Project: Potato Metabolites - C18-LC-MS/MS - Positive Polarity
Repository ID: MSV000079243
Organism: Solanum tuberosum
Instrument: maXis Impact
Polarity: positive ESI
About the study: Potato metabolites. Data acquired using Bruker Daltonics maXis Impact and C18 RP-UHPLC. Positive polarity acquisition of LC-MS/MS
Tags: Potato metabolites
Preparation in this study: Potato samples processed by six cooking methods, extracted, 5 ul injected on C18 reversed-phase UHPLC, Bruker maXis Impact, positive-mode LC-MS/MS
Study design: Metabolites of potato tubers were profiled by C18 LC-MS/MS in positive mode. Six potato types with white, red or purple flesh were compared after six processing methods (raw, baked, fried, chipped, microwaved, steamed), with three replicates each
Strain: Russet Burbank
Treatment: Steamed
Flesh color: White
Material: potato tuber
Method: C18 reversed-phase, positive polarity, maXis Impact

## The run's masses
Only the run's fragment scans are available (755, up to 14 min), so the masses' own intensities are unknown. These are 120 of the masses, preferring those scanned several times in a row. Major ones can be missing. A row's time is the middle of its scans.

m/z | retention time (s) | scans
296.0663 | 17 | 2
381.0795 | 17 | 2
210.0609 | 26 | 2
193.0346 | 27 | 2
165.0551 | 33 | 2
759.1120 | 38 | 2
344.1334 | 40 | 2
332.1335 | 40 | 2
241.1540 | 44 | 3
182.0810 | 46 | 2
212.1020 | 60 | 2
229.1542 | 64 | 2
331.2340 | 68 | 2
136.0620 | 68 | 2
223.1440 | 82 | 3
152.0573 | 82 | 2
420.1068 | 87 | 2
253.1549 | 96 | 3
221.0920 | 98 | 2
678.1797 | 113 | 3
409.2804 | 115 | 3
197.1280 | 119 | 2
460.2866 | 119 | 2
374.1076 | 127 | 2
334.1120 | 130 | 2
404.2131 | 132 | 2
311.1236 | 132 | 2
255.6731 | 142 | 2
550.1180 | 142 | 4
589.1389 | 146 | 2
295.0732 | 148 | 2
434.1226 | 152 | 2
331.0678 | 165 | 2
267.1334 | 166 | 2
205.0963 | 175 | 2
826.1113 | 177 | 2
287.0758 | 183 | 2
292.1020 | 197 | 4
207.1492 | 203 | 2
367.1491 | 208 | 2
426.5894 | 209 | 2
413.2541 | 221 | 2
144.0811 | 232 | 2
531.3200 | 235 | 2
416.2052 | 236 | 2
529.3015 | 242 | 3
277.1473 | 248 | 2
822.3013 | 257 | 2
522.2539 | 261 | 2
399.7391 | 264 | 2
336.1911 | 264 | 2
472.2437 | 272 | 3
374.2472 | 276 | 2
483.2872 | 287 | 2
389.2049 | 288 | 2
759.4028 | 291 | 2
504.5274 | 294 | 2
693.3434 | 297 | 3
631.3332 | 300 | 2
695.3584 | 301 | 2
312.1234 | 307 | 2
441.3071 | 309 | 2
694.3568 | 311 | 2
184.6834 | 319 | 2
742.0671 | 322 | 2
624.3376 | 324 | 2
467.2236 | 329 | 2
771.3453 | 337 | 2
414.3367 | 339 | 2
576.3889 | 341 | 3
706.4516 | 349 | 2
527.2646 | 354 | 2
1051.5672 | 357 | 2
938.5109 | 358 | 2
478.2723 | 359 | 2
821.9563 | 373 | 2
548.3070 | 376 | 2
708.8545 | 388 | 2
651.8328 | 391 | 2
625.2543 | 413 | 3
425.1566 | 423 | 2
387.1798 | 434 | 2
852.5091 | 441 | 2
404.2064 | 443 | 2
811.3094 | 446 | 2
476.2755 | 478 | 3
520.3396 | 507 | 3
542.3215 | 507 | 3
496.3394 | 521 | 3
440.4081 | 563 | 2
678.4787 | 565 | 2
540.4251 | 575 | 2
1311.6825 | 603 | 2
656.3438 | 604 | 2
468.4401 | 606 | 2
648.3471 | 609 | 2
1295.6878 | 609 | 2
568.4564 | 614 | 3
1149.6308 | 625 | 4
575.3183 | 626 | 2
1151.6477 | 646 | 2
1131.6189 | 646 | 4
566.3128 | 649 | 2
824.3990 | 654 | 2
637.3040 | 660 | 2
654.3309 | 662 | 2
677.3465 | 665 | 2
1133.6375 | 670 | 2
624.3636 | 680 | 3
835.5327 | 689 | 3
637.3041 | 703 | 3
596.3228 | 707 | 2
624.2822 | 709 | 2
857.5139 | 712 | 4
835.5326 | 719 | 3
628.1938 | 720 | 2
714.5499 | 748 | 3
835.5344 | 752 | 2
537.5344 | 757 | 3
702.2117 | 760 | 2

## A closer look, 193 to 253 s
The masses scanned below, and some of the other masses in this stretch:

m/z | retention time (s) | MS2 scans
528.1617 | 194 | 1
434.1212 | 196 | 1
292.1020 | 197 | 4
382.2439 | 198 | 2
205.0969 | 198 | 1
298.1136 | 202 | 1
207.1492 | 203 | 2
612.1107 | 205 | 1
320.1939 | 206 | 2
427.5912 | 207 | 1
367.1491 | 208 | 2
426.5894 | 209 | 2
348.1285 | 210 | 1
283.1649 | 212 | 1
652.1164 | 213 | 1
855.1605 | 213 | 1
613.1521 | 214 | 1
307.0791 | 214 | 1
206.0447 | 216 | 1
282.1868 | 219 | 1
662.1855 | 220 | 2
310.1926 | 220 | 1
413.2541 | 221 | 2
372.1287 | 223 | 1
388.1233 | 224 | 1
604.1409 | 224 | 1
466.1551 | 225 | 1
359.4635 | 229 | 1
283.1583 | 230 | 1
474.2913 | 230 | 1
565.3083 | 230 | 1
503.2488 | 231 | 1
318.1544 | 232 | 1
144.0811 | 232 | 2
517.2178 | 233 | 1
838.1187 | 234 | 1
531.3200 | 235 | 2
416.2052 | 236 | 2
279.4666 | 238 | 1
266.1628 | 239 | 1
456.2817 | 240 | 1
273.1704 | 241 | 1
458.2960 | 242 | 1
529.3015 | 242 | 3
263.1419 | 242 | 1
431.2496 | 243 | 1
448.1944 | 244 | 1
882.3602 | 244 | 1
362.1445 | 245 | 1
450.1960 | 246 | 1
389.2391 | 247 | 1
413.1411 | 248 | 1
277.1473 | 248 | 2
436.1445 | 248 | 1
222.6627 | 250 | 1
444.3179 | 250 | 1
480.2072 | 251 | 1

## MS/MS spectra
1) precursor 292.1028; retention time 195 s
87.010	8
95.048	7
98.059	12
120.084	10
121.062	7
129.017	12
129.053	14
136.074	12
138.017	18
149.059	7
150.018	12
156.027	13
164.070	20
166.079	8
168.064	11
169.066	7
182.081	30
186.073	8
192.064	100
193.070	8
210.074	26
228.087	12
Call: C11H18NO8+; most likely C11H17NO8 as [M+H]+. No structure assigned.
Fragment ions:
  95.048 C6H7O+
  98.059 C5H8NO+
  129.017 C5H5O4+
  150.018 C7H4NO3+
  164.070 C9H10NO2+
  182.081 C9H12NO3+
  192.064 C10H10NO3+
  228.087 C10H14NO5+ (CH2O2 + H2O lost)
Possible structures for C11H17NO8 [M+H]+ (probability):
  CC(C)C(NC(=O)CC(O)(CC(=O)O)C(=O)O)C(=O)O (in silico) (0.10)
  CC(C)C(NC(=O)C(O)(CC(=O)O)CC(=O)O)C(=O)O (in silico) (0.08)
  none of these (0.82)

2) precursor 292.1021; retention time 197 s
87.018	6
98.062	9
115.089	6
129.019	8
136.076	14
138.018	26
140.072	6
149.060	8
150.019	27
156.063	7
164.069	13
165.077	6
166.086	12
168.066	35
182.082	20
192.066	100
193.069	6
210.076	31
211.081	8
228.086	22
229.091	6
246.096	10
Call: The ion is C11H18NO8+.
Fragment ions:
  129.019 C5H5O4+
  136.076 C8H10NO+
  138.018 C6H4NO3+
  149.060 C9H9O2+
  150.019 C7H4NO3+
  166.086 C9H12NO2+
  168.066 C8H10NO3+
  182.082 C9H12NO3+
  192.066 C10H10NO3+
  210.076 C10H12NO4+
  228.086 C10H14NO5+ (CH2O2 + H2O lost)
  246.096 C10H16NO6+ (CH2O2 lost)

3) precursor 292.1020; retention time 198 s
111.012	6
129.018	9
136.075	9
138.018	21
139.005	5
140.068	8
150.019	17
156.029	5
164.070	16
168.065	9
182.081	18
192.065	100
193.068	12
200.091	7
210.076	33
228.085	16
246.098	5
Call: The ion is C11H18NO8+. Likely class: Carboxylic acids and derivatives.
Fragment ions:
  129.018 C5H5O4+
  136.075 C8H10NO+
  138.018 C6H4NO3+
  150.019 C7H4NO3+
  156.029 C6H6NO4+
  164.070 C9H10NO2+
  168.065 C8H10NO3+
  182.081 C9H12NO3+
  192.065 C10H10NO3+
  200.091 C9H14NO4+ (C2H4O4 lost)
  210.076 C10H12NO4+
  228.085 C10H14NO5+ (CH2O2 + H2O lost)

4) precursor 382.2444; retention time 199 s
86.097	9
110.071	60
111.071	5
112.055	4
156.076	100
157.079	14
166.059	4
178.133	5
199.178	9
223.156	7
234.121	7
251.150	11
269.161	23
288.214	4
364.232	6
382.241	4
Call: Tentatively CCC(C)C(NC(=O)C(N)CC(C)C)C(=O)NC(Cc1cnc[nH]1)C(=O)O or a related isomer (C18H31N5O4, [M+H]+).
Fragment ions:
  86.097 C5H12N+
  110.071 C5H8N3+
  156.076 C6H10N3O2+
  178.133 C10H16N3+
  223.156 C11H19N4O+
  251.150 C12H19N4O2+
  269.161 C12H21N4O3+
  364.232 C18H30N5O3+ (H2O lost)
  382.241 precursor

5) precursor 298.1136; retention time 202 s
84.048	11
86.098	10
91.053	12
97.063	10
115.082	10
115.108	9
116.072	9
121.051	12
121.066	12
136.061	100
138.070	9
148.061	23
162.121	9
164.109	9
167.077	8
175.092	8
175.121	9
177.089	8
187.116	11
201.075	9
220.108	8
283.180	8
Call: Tentative composition C11H16N5O5+. The call may need more than this one scan.
Fragment ions:
  121.051 C5H5N4+
  136.061 C5H6N5+

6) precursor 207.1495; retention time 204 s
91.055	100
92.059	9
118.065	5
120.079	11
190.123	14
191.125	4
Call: C12H19N2O+; most likely C12H18N2O as [M+H]+. No structure assigned. This scan alone may not settle the call.
Fragment ions:
  91.055 C7H7+
  118.065 C8H8N+ (C4H11NO lost)
  190.123 C12H16NO+ (NH3 lost)

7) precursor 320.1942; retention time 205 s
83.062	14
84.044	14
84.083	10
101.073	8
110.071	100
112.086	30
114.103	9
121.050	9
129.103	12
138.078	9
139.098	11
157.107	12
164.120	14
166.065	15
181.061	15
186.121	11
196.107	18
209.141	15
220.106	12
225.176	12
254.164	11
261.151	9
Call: Low-mass fragments fit 84.044 C4H6NO+. No confident formula. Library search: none.

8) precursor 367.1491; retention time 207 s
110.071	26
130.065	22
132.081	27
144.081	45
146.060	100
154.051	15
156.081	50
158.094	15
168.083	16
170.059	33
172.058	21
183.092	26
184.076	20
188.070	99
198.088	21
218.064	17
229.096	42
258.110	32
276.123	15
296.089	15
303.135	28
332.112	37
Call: Formula C17H22N2O7, ion [M+H]+. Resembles 1-beta-D-Glucopyranosyl-L-tryptophan (NC(Cc1cn(C2OC(CO)C(O)C(O)C2O)c2ccccc12)C(=O)O) but not peak for peak; possibly an isomer.
Fragment ions:
  130.065 C9H8N+
  132.081 C9H10N+
  144.081 C10H10N+
  146.060 C9H8NO+
  156.081 C11H10N+
  170.059 C11H8NO+
  183.092 C12H11N2+
  184.076 C12H10NO+
  188.070 C11H10NO2+
  198.088 C10H14O4+•
  229.096 C13H13N2O2+
  258.110 C12H18O6+•
  276.123 C15H18NO4+ (C2H5NO3 lost)
  303.135 C16H19N2O4+ (CH2O2 + H2O lost)
  332.112 C17H18NO6+ (H2O + NH3 lost)

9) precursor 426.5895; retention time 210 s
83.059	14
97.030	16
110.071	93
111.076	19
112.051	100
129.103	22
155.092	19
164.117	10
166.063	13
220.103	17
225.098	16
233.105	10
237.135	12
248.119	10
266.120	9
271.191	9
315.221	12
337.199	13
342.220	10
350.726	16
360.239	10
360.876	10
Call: Low-mass fragments fit 155.092 C6H11N4O+, 110.071 C5H8N3+. Commonly read as 110.071 (histidine immonium), though other structures fit. No confident formula. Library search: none.

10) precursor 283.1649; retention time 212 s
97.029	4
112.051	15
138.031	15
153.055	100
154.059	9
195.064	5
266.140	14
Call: C14H23N2O4+; most likely C14H22N2O4 as [M+H]+. No structure assigned.
Fragment ions:
  97.029 C5H5O2+
  138.031 C7H6O3+•
  153.055 C8H9O3+
  195.064 C10H11O4+ (C4H12N2 lost)
Possible structures for C14H22N2O4 [M+H]+ (probability):
  COc1c(O)ccc(CCC(=O)NCCCCN)c1O (in silico) (0.14)
  none of these (0.86)

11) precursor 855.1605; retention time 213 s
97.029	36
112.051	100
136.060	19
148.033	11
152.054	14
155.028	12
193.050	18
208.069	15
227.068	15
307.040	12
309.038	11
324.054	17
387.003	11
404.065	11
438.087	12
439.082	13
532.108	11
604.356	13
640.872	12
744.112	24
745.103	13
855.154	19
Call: Tentative composition C27H37N8O20P2+.
Fragment ions:
  97.029 C5H5O2+
  112.051 C4H6N3O+
  136.060 C4H10NO4+
  855.154 precursor
Possible structures for C27H36N8O20P2 [M+H]+ (probability):
  Nc1ccn(C2OC(COP(=O)(O)OC3C(COP(=O)(O)OC4C(CO)OC(n5ccc(=O)[nH]c5=O)C4O)OC(n4ccc(N)nc4=O)C3O)C(O)C2O)c(=O)n1 (0.22)
  Nc1ccn(C2OC(COP(=O)(O)OC3C(COP(=O)(O)OC4C(CO)OC(n5ccc(N)nc5=O)C4O)OC(n4ccc(=O)[nH]c4=O)C3O)C(O)C2O)c(=O)n1 (0.08)
  none of these (0.70)

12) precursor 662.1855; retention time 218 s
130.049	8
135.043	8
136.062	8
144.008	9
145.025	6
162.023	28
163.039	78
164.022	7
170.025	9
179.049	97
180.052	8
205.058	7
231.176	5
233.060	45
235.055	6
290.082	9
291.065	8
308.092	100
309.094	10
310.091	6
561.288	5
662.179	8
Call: C26H36N3O15S+; most likely C26H35N3O15S as [M+H]+. No structure assigned. Likely class: Carboxylic acids and derivatives.
Fragment ions:
  130.049 C5H8NO3+
  135.043 C8H7O2+
  145.025 C4H5N2O4+
  162.023 C5H8NO3S+
  163.039 C9H7O3+
  662.179 precursor

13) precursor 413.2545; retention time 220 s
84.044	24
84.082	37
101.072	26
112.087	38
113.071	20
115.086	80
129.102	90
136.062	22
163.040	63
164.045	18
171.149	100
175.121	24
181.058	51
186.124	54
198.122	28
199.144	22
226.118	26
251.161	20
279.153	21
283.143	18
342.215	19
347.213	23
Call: Ranked ion formulas (unconfirmed): C23H33N4O3+, score 0.67. The first would be C23H32N4O3 as [M+H]+. Assuming C23H33N4O3+: fragment formulas: 342.215 C20H28N3O2+, 283.143 C17H19N2O2+, 226.118 C10H16N3O3+, 199.144 C10H19N2O2+, 186.124 C8H16N3O2+, 171.149 C9H19N2O+, 163.040 C9H7O3+, 115.086 C5H11N2O+, 113.071 C5H9N2O+, 112.087 C5H10N3+, 84.082 C5H10N+, 84.044 C4H6NO+. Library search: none.

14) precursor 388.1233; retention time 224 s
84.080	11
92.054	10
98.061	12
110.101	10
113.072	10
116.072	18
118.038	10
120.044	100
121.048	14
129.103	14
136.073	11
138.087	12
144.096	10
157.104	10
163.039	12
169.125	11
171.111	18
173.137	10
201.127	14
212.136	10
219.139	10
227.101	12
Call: Tentative composition C16H22NO10+.
Fragment ions:
  84.080 C5H10N+
  98.061 C5H8NO+
  120.044 C7H6NO+
  163.039 C9H7O3+
  201.127 C14H17O+
  219.139 C14H19O2+

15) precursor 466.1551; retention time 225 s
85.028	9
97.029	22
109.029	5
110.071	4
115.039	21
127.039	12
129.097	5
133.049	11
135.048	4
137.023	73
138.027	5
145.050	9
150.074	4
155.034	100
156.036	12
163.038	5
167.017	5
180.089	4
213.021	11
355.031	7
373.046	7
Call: C18H28NO13+; most likely C18H24O13 as [M+NH4]+. No structure assigned.
Fragment ions:
  85.028 C4H5O2+
  97.029 C5H5O2+
  109.029 C6H5O2+
  115.039 C5H7O3+
  127.039 C6H7O3+
  133.049 C5H9O4+
  137.023 C7H5O3+
  145.050 C6H9O4+
  155.034 C7H7O4+
  163.038 C9H7O3+

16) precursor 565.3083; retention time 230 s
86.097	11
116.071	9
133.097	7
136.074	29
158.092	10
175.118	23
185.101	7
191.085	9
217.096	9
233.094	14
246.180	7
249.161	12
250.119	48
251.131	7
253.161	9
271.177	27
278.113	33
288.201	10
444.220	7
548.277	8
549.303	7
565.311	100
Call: Tentative composition C25H41N8O7+.
Fragment ions:
  86.097 C5H12N+
  116.071 C5H10NO2+
  133.097 C5H13N2O2+
  136.074 C6H8N4+•
  158.092 C6H12N3O2+
  191.085 C15H11+
  246.180 C11H24N3O3+
  250.119 C12H16N3O3+
  251.131 C17H17NO+•
  253.161 C7H21N6O4+
  271.177 C12H23N4O3+
  278.113 C13H16N3O4+
  444.220 C17H30N7O7+
  565.311 precursor

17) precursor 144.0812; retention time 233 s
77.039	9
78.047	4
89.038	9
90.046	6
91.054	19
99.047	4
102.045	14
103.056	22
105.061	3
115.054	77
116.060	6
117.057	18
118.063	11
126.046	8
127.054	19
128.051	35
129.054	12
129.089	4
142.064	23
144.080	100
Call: The ion is C10H10N+. Likely class: Indoles and derivatives.
Fragment ions:
  77.039 C6H5+ (C4H5N lost)
  89.038 C7H5+ (C3H5N lost)
  91.054 C7H7+ (C3H3N lost)
  115.054 C9H7+ (CH3N lost)
  126.046 C10H6+•
  127.054 C10H7+ (NH3 lost)
  144.080 precursor

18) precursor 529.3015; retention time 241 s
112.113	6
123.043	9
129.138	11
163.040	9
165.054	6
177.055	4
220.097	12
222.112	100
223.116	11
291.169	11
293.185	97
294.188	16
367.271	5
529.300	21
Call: C28H41N4O6+; most likely C28H40N4O6 as [M+H]+. No structure assigned. Likely class: Phenols.
Fragment ions:
  112.113 C7H14N+
  129.138 C7H17N2+
  165.054 C9H9O3+
  177.055 C10H9O3+
  220.097 C12H14NO3+
  222.112 C12H16NO3+
  291.169 C16H23N2O3+
  293.185 C16H25N2O3+
  367.271 C19H35N4O3+
  529.300 precursor

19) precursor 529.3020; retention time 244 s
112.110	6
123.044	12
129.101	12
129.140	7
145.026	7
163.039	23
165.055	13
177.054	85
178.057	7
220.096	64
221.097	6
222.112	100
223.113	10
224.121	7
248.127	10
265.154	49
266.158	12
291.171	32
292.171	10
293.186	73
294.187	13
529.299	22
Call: C28H41N4O6+; most likely C28H40N4O6 as [M+H]+. No structure assigned.
Fragment ions:
  123.044 C7H7O2+
  163.039 C9H7O3+
  165.055 C9H9O3+
  177.054 C10H9O3+
  220.096 C12H14NO3+
  222.112 C12H16NO3+
  248.127 C14H18NO3+
  265.154 C14H21N2O3+
  291.171 C16H23N2O3+
  292.171 C20H22NO+
  293.186 C16H25N2O3+
  529.299 precursor
Possible structures for C28H40N4O6 [M+H]+ (probability):
  O=C(C=Cc1ccc(O)c(O)c1)NCCCNCCCCNCCCNC(=O)CCc1ccc(O)c(O)c1 (in silico) (0.18)
  none of these (0.82)

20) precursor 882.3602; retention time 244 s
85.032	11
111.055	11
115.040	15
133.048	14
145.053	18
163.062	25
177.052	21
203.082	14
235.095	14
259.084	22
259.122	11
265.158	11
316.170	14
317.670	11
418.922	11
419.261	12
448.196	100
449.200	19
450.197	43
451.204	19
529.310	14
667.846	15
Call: Tentative composition C38H60NO22+.
Fragment ions:
  163.062 C9H9NO2+•
  235.095 C13H15O4+
  259.084 C14H13NO4+•
  265.158 C19H21O+
  316.170 C22H22NO+
  419.261 C21H39O8+
  448.196 C23H30NO8+
  450.197 C19H32NO11+

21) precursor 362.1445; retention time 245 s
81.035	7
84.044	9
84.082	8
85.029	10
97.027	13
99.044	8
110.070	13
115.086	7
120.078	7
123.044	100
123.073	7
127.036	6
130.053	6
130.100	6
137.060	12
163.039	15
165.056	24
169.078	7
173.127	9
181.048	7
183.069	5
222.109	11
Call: Tentative composition C15H24NO9+.
Fragment ions:
  85.029 C4H5O2+
  99.044 C5H7O2+
  123.044 C7H7O2+
  137.060 C8H9O2+
  163.039 C9H7O3+

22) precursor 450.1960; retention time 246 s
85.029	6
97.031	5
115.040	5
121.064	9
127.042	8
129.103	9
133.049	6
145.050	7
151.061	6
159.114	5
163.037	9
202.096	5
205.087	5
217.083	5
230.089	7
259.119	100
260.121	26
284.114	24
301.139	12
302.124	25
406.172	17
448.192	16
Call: Low-mass fragments fit 85.029 C4H5O2+. No confident formula. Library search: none.

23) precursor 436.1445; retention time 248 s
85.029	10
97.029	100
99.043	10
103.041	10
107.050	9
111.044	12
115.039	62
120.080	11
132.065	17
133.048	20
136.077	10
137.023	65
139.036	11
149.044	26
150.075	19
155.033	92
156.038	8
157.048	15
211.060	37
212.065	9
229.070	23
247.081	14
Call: C17H26NO12+; most likely C17H22O12 as [M+NH4]+. No structure assigned.
Fragment ions:
  85.029 C4H5O2+
  97.029 C5H5O2+
  111.044 C6H7O2+
  115.039 C5H7O3+
  133.048 C5H9O4+
  137.023 C7H5O3+
  149.044 C5H9O5+
  150.075 C5H12NO4+
  155.033 C7H7O4+
  211.060 C10H11O5+
  229.070 C10H13O6+
  247.081 C10H15O7+

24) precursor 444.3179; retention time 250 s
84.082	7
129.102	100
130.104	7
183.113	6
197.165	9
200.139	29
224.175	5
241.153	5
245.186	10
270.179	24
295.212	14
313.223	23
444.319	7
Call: C21H42N5O5+; most likely C21H41N5O5 as [M+H]+. No structure assigned.
Fragment ions:
  84.082 C5H10N+
  183.113 C9H15N2O2+
  197.165 C11H21N2O+
  200.139 C9H18N3O2+
  224.175 C12H22N3O+
  245.186 C12H25N2O3+
  270.179 C13H24N3O3+
  295.212 C15H27N4O2+
  313.223 C15H29N4O3+
  444.319 precursor

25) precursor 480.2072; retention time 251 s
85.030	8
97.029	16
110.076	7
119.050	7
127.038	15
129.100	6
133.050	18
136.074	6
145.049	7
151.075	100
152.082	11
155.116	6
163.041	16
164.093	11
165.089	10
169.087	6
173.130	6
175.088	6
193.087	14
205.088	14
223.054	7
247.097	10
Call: C20H34NO12+; most likely C20H30O12 as [M+NH4]+. No structure assigned.
Fragment ions:
  133.050 C5H9O4+
  145.049 C6H9O4+
  151.075 C9H11O2+
  169.087 C9H13O3+
  193.087 C11H13O3+
  205.088 C15H11N+•
  247.097 C14H15O4+

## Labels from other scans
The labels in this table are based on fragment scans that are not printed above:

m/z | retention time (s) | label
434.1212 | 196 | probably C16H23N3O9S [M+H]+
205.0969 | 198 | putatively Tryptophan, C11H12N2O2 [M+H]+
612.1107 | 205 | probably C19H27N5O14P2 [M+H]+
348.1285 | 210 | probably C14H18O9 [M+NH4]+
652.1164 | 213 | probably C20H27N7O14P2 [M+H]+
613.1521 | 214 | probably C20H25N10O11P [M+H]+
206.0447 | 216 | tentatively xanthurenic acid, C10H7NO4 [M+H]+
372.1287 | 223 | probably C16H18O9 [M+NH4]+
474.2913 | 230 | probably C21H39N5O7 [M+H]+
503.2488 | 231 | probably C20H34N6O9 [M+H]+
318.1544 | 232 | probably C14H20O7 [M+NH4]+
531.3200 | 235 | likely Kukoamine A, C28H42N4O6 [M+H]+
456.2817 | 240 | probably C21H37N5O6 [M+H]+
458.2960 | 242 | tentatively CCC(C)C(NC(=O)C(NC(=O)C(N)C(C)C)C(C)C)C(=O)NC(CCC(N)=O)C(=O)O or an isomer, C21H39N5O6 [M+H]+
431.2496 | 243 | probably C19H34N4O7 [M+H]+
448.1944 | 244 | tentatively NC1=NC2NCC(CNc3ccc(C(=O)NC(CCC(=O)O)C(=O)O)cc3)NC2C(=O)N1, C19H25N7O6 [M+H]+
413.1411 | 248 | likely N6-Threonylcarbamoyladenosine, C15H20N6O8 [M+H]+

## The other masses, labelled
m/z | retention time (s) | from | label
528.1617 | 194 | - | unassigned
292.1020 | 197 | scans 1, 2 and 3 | probably C11H17NO8 [M+H]+
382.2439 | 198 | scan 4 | tentatively CCC(C)C(NC(=O)C(N)CC(C)C)C(=O)NC(Cc1cnc[nH]1)C(=O)O or an isomer, C18H31N5O4 [M+H]+
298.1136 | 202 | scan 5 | tentatively C11H16N5O5+
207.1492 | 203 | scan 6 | probably C12H18N2O [M+H]+
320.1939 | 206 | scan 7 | unassigned
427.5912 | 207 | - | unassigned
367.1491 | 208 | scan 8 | tentatively 1-beta-D-Glucopyranosyl-L-tryptophan or an isomer, C17H22N2O7 [M+H]+
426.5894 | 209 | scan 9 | unassigned
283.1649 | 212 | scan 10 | probably C14H22N2O4 [M+H]+
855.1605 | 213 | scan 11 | tentatively C27H37N8O20P2+
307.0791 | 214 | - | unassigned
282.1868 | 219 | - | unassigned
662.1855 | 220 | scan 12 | probably C26H35N3O15S [M+H]+
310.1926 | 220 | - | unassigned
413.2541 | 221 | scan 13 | unassigned
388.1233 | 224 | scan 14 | tentatively C16H22NO10+
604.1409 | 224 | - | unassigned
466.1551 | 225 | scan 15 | probably C18H24O13 [M+NH4]+
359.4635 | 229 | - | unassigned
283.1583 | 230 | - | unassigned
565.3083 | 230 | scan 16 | tentatively C25H41N8O7+
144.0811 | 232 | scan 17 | C10H10N+
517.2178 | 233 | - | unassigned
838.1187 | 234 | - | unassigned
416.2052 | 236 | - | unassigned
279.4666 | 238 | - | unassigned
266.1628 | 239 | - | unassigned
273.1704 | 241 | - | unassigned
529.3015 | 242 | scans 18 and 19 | probably C28H40N4O6 [M+H]+
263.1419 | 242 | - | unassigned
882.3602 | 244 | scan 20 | tentatively C38H60NO22+
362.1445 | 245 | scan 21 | tentatively C15H24NO9+
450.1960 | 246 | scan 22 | unassigned
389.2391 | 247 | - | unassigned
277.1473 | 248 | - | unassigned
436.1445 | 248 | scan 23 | probably C17H22O12 [M+NH4]+
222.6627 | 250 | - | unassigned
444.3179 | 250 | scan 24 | probably C21H41N5O5 [M+H]+
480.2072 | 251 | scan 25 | probably C20H30O12 [M+NH4]+